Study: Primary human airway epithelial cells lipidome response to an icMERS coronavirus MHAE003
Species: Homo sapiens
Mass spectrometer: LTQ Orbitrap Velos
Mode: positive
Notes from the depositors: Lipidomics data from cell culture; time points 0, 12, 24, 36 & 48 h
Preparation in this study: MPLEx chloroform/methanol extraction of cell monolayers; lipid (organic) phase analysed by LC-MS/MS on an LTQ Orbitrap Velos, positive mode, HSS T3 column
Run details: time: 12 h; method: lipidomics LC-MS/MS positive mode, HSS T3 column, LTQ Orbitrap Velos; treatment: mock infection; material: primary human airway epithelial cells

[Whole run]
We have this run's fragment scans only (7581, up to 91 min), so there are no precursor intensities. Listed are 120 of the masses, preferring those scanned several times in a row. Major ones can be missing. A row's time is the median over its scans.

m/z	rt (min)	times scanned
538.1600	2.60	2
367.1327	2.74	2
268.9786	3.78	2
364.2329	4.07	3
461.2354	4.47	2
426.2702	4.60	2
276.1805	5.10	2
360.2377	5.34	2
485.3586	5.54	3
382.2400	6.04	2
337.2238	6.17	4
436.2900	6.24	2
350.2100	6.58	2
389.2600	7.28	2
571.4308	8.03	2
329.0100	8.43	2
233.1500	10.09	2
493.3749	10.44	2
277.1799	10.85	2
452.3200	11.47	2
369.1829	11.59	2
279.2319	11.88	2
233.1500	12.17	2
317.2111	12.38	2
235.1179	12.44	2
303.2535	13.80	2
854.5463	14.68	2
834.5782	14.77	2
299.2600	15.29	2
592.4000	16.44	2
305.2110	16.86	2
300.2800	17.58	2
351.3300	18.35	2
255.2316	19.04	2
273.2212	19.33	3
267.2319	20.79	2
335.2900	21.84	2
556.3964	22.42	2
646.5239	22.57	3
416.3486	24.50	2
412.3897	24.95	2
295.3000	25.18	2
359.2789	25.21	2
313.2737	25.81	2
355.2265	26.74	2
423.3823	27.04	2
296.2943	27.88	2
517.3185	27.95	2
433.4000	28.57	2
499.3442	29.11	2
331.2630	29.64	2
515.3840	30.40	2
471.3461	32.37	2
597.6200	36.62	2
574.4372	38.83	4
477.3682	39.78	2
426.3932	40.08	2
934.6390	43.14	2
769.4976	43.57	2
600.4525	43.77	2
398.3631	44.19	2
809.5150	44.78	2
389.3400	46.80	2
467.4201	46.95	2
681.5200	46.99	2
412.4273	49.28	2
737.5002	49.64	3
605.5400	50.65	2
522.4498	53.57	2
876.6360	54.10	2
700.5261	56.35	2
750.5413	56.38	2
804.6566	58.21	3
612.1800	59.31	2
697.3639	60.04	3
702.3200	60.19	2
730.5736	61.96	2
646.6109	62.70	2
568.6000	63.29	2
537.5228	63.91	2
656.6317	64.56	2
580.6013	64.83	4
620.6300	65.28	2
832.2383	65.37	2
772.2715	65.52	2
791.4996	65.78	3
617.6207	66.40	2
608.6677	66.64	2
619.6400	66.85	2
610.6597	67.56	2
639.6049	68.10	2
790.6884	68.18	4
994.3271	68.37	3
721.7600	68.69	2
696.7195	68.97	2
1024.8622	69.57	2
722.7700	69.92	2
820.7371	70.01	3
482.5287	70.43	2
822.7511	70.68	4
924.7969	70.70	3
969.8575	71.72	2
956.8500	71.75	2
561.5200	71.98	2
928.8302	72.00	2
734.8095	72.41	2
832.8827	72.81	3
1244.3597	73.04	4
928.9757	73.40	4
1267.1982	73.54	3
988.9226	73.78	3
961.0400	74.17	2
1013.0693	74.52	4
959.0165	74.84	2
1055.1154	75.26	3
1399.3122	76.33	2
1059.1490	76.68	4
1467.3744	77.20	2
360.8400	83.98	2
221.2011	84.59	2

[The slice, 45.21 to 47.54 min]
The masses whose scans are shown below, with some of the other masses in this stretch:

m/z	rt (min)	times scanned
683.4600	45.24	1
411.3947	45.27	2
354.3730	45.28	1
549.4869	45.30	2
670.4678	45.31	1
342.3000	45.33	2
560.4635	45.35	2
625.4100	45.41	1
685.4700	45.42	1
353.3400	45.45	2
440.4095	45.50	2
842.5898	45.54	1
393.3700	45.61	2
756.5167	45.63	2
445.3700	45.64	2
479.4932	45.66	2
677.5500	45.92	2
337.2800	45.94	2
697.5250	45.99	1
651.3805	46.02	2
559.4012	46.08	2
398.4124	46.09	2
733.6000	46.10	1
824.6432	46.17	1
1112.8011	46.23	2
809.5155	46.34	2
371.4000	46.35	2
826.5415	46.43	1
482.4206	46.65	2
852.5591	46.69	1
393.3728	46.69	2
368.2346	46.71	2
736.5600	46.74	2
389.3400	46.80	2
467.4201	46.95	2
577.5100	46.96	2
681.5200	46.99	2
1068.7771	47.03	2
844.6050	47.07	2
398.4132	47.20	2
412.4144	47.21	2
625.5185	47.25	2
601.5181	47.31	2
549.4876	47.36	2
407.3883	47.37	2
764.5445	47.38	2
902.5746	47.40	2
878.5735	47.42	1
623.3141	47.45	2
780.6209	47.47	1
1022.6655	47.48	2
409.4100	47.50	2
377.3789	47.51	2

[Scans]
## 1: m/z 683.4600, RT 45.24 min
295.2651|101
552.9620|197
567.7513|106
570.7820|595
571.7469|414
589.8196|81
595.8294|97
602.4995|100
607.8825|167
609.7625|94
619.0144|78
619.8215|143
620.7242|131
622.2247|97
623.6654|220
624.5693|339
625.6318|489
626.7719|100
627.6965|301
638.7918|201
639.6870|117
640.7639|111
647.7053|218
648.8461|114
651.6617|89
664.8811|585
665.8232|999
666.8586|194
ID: Best ion formula, uncertain: C40H63N2O7+. This ion alone may not settle the call. Much of the strong signal is not assigned to this ion.

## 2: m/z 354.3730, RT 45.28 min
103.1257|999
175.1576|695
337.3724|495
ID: Best ion formula, uncertain: C23H48NO+. A better scan would help confirm this. Much of the strong signal is not assigned to this ion.

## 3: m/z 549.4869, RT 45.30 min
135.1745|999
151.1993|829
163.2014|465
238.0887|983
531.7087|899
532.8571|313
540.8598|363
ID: Ion formula C35H65O4+; adduct and structure open. A better scan would help confirm this.

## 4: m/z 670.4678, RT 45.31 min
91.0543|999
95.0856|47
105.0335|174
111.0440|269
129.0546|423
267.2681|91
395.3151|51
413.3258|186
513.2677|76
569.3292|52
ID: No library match. Ranked ion formulas (unconfirmed): C40H64NO7+, score 0.44. By mass alone: 91.0543 C7H7+. Possible markers: 91.0543 (benzyl or tropylium).

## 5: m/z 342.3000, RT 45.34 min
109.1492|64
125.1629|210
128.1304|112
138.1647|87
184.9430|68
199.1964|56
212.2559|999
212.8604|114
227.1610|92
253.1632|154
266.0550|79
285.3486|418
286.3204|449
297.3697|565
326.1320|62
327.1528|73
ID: Ion formula C20H40NO3+; adduct and structure open. A better scan would help confirm this. Much of the strong signal is not assigned to this ion.

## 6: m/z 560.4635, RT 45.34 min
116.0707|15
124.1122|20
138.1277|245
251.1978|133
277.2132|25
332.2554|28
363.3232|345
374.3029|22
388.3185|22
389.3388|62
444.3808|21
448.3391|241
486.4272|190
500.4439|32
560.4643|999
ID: Best ion formula, uncertain: C33H63NNaO4+.
Assigned peaks:
- 116.0707 C5H10NO2+
- 124.1122 C8H14N+
- 138.1277 C9H16N+
- 251.1978 C14H28NaO2+
- 277.2132 C16H30NaO2+
- 332.2554 C19H35NNaO2+
- 363.3232 C22H44NaO2+
- 374.3029 C22H41NNaO2+
- 388.3185 C23H43NNaO2+
- 444.3808 C27H51NNaO2+
- 448.3391 C25H47NNaO4+
- 500.4439 C31H59NNaO2+ (C2H4O2 lost)
- 560.4643 C33H63NNaO4+ (precursor)
Candidates for C33H63NO4 [M+Na]+, with the chance of each:
- CCCCCCCCCCCCCCCCCCCCCC(=O)OC1CC(C)(C)N(OC(C)=O)C(C)(C)C1 (in silico): 0.14
- other: 0.86

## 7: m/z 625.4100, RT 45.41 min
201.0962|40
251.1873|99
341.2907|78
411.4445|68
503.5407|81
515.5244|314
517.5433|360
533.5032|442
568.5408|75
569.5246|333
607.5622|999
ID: Best ion formula, uncertain: C38H57O7+. This ion alone may not settle the call. Much of the strong signal is not assigned to this ion.

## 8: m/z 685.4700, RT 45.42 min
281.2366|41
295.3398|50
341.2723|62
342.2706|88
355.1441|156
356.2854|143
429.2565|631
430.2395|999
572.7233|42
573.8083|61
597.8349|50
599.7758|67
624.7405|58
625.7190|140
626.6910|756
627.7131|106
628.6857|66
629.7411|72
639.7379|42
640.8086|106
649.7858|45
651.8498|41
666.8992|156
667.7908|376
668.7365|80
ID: Reads as siloxane background ion. A better scan would help confirm this.

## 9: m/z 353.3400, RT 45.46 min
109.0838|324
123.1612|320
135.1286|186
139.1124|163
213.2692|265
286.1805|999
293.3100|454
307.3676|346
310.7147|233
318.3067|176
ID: Ion formula C23H45O2+; adduct and structure open. A better scan would help confirm this. Much of the strong signal is not assigned to this ion.

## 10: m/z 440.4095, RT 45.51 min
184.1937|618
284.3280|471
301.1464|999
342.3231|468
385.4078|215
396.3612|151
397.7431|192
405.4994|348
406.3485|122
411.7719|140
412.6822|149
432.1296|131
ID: Best ion formula, uncertain: C27H54NO3+. Much of the strong signal is not assigned to this ion.

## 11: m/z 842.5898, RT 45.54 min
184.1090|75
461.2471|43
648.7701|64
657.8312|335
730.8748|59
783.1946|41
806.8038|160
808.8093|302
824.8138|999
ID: Best ion formula, uncertain: C46H85NO10P+. A better scan would help confirm this. Much of the strong signal is not assigned to this ion.

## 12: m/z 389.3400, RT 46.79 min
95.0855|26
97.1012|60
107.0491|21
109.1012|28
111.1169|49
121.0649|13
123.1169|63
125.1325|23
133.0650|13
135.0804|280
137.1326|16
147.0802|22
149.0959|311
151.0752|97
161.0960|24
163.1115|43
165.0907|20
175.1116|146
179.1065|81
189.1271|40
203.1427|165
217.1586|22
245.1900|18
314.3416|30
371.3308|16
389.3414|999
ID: Best ion formula, uncertain: C26H45O2+.
Assigned peaks:
- 95.0855 C7H11+
- 97.1012 C7H13+
- 107.0491 C7H7O+
- 109.1012 C8H13+
- 111.1169 C8H15+
- 121.0649 C8H9O+
- 123.1169 C9H15+
- 125.1325 C9H17+
- 133.0650 C9H9O+
- 135.0804 C9H11O+
- 137.1326 C10H17+
- 147.0802 C10H11O+
- 149.0959 C10H13O+
- 151.0752 C9H11O2+
- 161.0960 C11H13O+
- 163.1115 C11H15O+
- 165.0907 C10H13O2+
- 175.1116 C12H15O+
- 179.1065 C11H15O2+
- 189.1271 C13H17O+
- 203.1427 C14H19O+
- 217.1586 C15H21O+
- 245.1900 C17H25O+
- 371.3308 C26H43O+ (H2O lost)
- 389.3414 C26H45O2+ (precursor)

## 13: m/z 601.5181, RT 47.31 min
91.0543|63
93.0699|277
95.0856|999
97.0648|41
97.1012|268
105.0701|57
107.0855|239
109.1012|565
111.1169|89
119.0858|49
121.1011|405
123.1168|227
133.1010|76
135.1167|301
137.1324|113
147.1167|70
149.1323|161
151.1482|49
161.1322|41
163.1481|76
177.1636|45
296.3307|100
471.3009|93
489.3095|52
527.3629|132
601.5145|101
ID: Ion C39H69O4+, likely [M+H-H2O]+ of C39H70O5; structure open.
Assigned peaks:
- 91.0543 C7H7+
- 93.0699 C7H9+
- 95.0856 C7H11+
- 97.0648 C6H9O+
- 97.1012 C7H13+
- 105.0701 C8H9+
- 107.0855 C8H11+
- 109.1012 C8H13+
- 111.1169 C8H15+
- 119.0858 C9H11+
- 121.1011 C9H13+
- 123.1168 C9H15+
- 133.1010 C10H13+
- 135.1167 C10H15+
- 137.1324 C10H17+
- 147.1167 C11H15+
- 149.1323 C11H17+
- 151.1482 C11H19+
- 161.1322 C12H17+
- 163.1481 C12H19+
- 177.1636 C13H21+
- 601.5145 C39H69O4+ (precursor)

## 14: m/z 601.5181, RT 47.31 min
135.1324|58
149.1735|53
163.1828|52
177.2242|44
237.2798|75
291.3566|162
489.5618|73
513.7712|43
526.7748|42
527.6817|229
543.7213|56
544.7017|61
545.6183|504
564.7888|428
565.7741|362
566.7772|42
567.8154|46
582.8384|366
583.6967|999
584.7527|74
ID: Ion formula C39H69O4+; adduct and structure open. A better scan would help confirm this. Much of the strong signal is not assigned to this ion.

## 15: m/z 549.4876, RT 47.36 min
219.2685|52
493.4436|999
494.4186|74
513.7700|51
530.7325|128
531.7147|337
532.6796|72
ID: Ion formula C35H65O4+; adduct and structure open. A better scan would help confirm this.

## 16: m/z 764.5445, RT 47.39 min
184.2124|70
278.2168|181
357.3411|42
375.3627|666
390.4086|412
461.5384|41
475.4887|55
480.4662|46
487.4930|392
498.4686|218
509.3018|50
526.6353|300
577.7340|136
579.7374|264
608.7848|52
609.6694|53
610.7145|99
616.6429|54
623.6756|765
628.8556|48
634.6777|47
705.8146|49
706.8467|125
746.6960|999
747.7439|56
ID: Best ion formula, uncertain: C40H79NO10P+. A better scan would help confirm this.

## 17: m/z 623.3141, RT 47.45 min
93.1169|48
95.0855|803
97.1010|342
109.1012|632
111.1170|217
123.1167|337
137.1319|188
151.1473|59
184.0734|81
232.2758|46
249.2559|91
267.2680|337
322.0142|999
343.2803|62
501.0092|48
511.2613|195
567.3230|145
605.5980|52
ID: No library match. Ranked ion formulas (unconfirmed): C27H53NaO12P+, score 0.09. By mass alone: 137.1319 C10H17+, 123.1167 C9H15+, 111.1170 C8H15+, 109.1012 C8H13+, 97.1010 C7H13+, 95.0855 C7H11+.

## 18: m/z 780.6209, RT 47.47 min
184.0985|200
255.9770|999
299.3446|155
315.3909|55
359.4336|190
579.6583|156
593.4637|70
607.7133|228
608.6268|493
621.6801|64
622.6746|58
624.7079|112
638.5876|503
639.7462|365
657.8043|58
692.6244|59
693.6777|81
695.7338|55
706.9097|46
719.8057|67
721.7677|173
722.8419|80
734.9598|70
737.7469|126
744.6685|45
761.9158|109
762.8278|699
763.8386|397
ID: Best ion formula, uncertain: C42H86NO11+. A better scan would help confirm this. Much of the strong signal is not assigned to this ion.

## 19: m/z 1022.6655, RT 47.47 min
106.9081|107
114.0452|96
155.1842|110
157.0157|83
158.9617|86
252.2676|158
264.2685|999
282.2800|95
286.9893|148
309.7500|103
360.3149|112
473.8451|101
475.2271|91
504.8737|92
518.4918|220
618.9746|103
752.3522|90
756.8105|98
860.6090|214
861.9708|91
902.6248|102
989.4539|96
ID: Ion C52H96NO18+, likely [M+H]+ of C52H95NO18; structure open. A better scan would help confirm this.
Assigned peaks:
- 252.2676 C17H34N+
- 264.2685 C18H34N+
- 282.2800 C18H36NO+
- 475.2271 C33H31O3+
- 518.4918 C34H64NO2+
- 860.6090 C46H86NO13+
- 902.6248 C48H88NO14+
Candidates for C52H95NO18 [M+H]+, with the chance of each:
- CCCCCCC=CCCCCCCCC(=O)NC(COC1OC(CO)C(OC2OC(CO)C(OC3OC(CO)C(O)C(O)C3O)C(O)C2O)C(O)C1O)C(O)C=CCCCCCCCCCCCCC: 0.09
- CCCCCCCC=CCCCCCCCC(=O)NC(COC1OC(CO)C(OC2OC(CO)C(OC3OC(CO)C(O)C(O)C3O)C(O)C2O)C(O)C1O)C(O)C=CCCCCCCCCCCCC: 0.06
- Gb3Cer d18:0/16:2, CCCC=CCC=CCCCCCCCC(=O)NC(COC1OC(CO)C(OC2OC(CO)C(OC3OC(CO)C(O)C(O)C3O)C(O)C2O)C(O)C1O)C(O)CCCCCCCCCCCCCCC: 0.04
- CCCCC=CCCCCCCCC(=O)NC(COC1OC(CO)C(OC2OC(CO)C(OC3OC(CO)C(O)C(O)C3O)C(O)C2O)C(O)C1O)C(O)C=CCCCCCCCCCCCCCCC: 0.04
- CCCC=CCCCCCCCC(=O)NC(COC1OC(CO)C(OC2OC(CO)C(OC3OC(CO)C(O)C(O)C3O)C(O)C2O)C(O)C1O)C(O)C=CCCCCCCCCCCCCCCCC: 0.04
- other: 0.73

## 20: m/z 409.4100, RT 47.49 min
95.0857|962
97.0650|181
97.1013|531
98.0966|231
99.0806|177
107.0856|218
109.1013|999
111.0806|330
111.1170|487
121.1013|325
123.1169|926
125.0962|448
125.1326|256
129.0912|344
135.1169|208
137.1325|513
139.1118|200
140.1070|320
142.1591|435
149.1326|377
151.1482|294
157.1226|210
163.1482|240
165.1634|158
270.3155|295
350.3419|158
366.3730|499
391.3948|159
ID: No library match. No confident formula. By mass alone: 165.1634 C12H21+, 163.1482 C12H19+, 151.1482 C11H19+, 149.1326 C11H17+, 142.1591 C9H20N+, 137.1325 C10H17+, 135.1169 C10H15+, 125.1326 C9H17+, 123.1169 C9H15+, 121.1013 C9H13+, 111.1170 C8H15+, 109.1013 C8H13+, 107.0856 C8H11+, 98.0966 C6H12N+, 97.1013 C7H13+, 95.0857 C7H11+.

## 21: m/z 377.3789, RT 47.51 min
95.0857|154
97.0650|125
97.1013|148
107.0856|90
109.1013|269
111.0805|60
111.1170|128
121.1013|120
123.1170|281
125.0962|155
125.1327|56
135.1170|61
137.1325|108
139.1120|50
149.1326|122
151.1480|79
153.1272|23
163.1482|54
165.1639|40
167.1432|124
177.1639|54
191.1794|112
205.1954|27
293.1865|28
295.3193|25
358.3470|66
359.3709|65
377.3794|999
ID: Best ion formula, uncertain: C26H49O+.
Assigned peaks:
- 95.0857 C7H11+
- 97.0650 C6H9O+
- 97.1013 C7H13+
- 107.0856 C8H11+
- 109.1013 C8H13+
- 111.0805 C7H11O+
- 111.1170 C8H15+
- 121.1013 C9H13+
- 123.1170 C9H15+
- 125.0962 C8H13O+
- 125.1327 C9H17+
- 135.1170 C10H15+
- 137.1325 C10H17+
- 139.1120 C9H15O+
- 149.1326 C11H17+
- 151.1480 C11H19+
- 153.1272 C10H17O+
- 163.1482 C12H19+
- 165.1639 C12H21+
- 167.1432 C11H19O+
- 177.1639 C13H21+
- 191.1794 C14H23+
- 205.1954 C15H25+
- 377.3794 C26H49O+ (precursor)

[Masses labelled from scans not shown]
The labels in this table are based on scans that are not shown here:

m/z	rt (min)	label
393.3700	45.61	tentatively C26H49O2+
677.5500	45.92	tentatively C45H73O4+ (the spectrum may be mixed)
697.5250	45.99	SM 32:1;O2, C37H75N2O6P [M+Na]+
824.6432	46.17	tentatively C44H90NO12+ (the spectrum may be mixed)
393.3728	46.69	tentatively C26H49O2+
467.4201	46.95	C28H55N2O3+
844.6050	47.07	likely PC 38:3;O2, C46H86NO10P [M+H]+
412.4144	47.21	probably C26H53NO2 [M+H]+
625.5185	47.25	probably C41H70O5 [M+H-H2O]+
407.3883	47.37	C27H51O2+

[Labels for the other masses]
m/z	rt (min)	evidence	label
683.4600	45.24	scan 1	tentatively C40H63N2O7+ (the spectrum may be mixed)
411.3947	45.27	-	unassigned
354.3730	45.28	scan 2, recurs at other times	tentatively C23H48NO+ (the spectrum may be mixed) (perhaps background, or a peak's tail)
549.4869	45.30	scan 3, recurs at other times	probably C35H65O4+ (perhaps background, or a peak's tail)
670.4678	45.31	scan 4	unassigned
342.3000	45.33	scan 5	probably C20H40NO3+ (the spectrum may be mixed)
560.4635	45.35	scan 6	tentatively C33H63NNaO4+
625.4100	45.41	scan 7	tentatively C38H57O7+ (the spectrum may be mixed)
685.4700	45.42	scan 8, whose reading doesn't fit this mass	unassigned
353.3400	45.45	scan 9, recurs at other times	probably C23H45O2+ (the spectrum may be mixed) (perhaps background, or a peak's tail)
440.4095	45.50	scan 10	tentatively C27H54NO3+ (the spectrum may be mixed)
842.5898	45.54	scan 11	tentatively C46H85NO10P+ (the spectrum may be mixed)
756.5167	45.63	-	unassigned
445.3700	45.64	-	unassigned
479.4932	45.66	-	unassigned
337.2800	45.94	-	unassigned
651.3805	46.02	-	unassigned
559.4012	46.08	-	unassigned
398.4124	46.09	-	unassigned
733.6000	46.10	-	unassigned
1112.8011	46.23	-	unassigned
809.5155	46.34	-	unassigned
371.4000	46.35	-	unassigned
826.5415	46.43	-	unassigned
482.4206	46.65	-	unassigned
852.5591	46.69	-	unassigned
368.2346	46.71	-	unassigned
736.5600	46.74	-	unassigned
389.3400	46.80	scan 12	tentatively C26H45O2+
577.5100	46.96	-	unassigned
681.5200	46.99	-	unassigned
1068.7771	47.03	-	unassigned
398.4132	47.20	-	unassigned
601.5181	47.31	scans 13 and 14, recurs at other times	probably C39H70O5 [M+H-H2O]+ (perhaps background, or a peak's tail)
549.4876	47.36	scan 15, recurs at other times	probably C35H65O4+ (perhaps background, or a peak's tail)
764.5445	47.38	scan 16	tentatively C40H79NO10P+
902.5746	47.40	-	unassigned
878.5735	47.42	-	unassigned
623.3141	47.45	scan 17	unassigned
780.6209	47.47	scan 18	tentatively C42H86NO11+ (the spectrum may be mixed)
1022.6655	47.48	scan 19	probably C52H95NO18 [M+H]+
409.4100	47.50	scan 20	unassigned
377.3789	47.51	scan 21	tentatively C26H49O+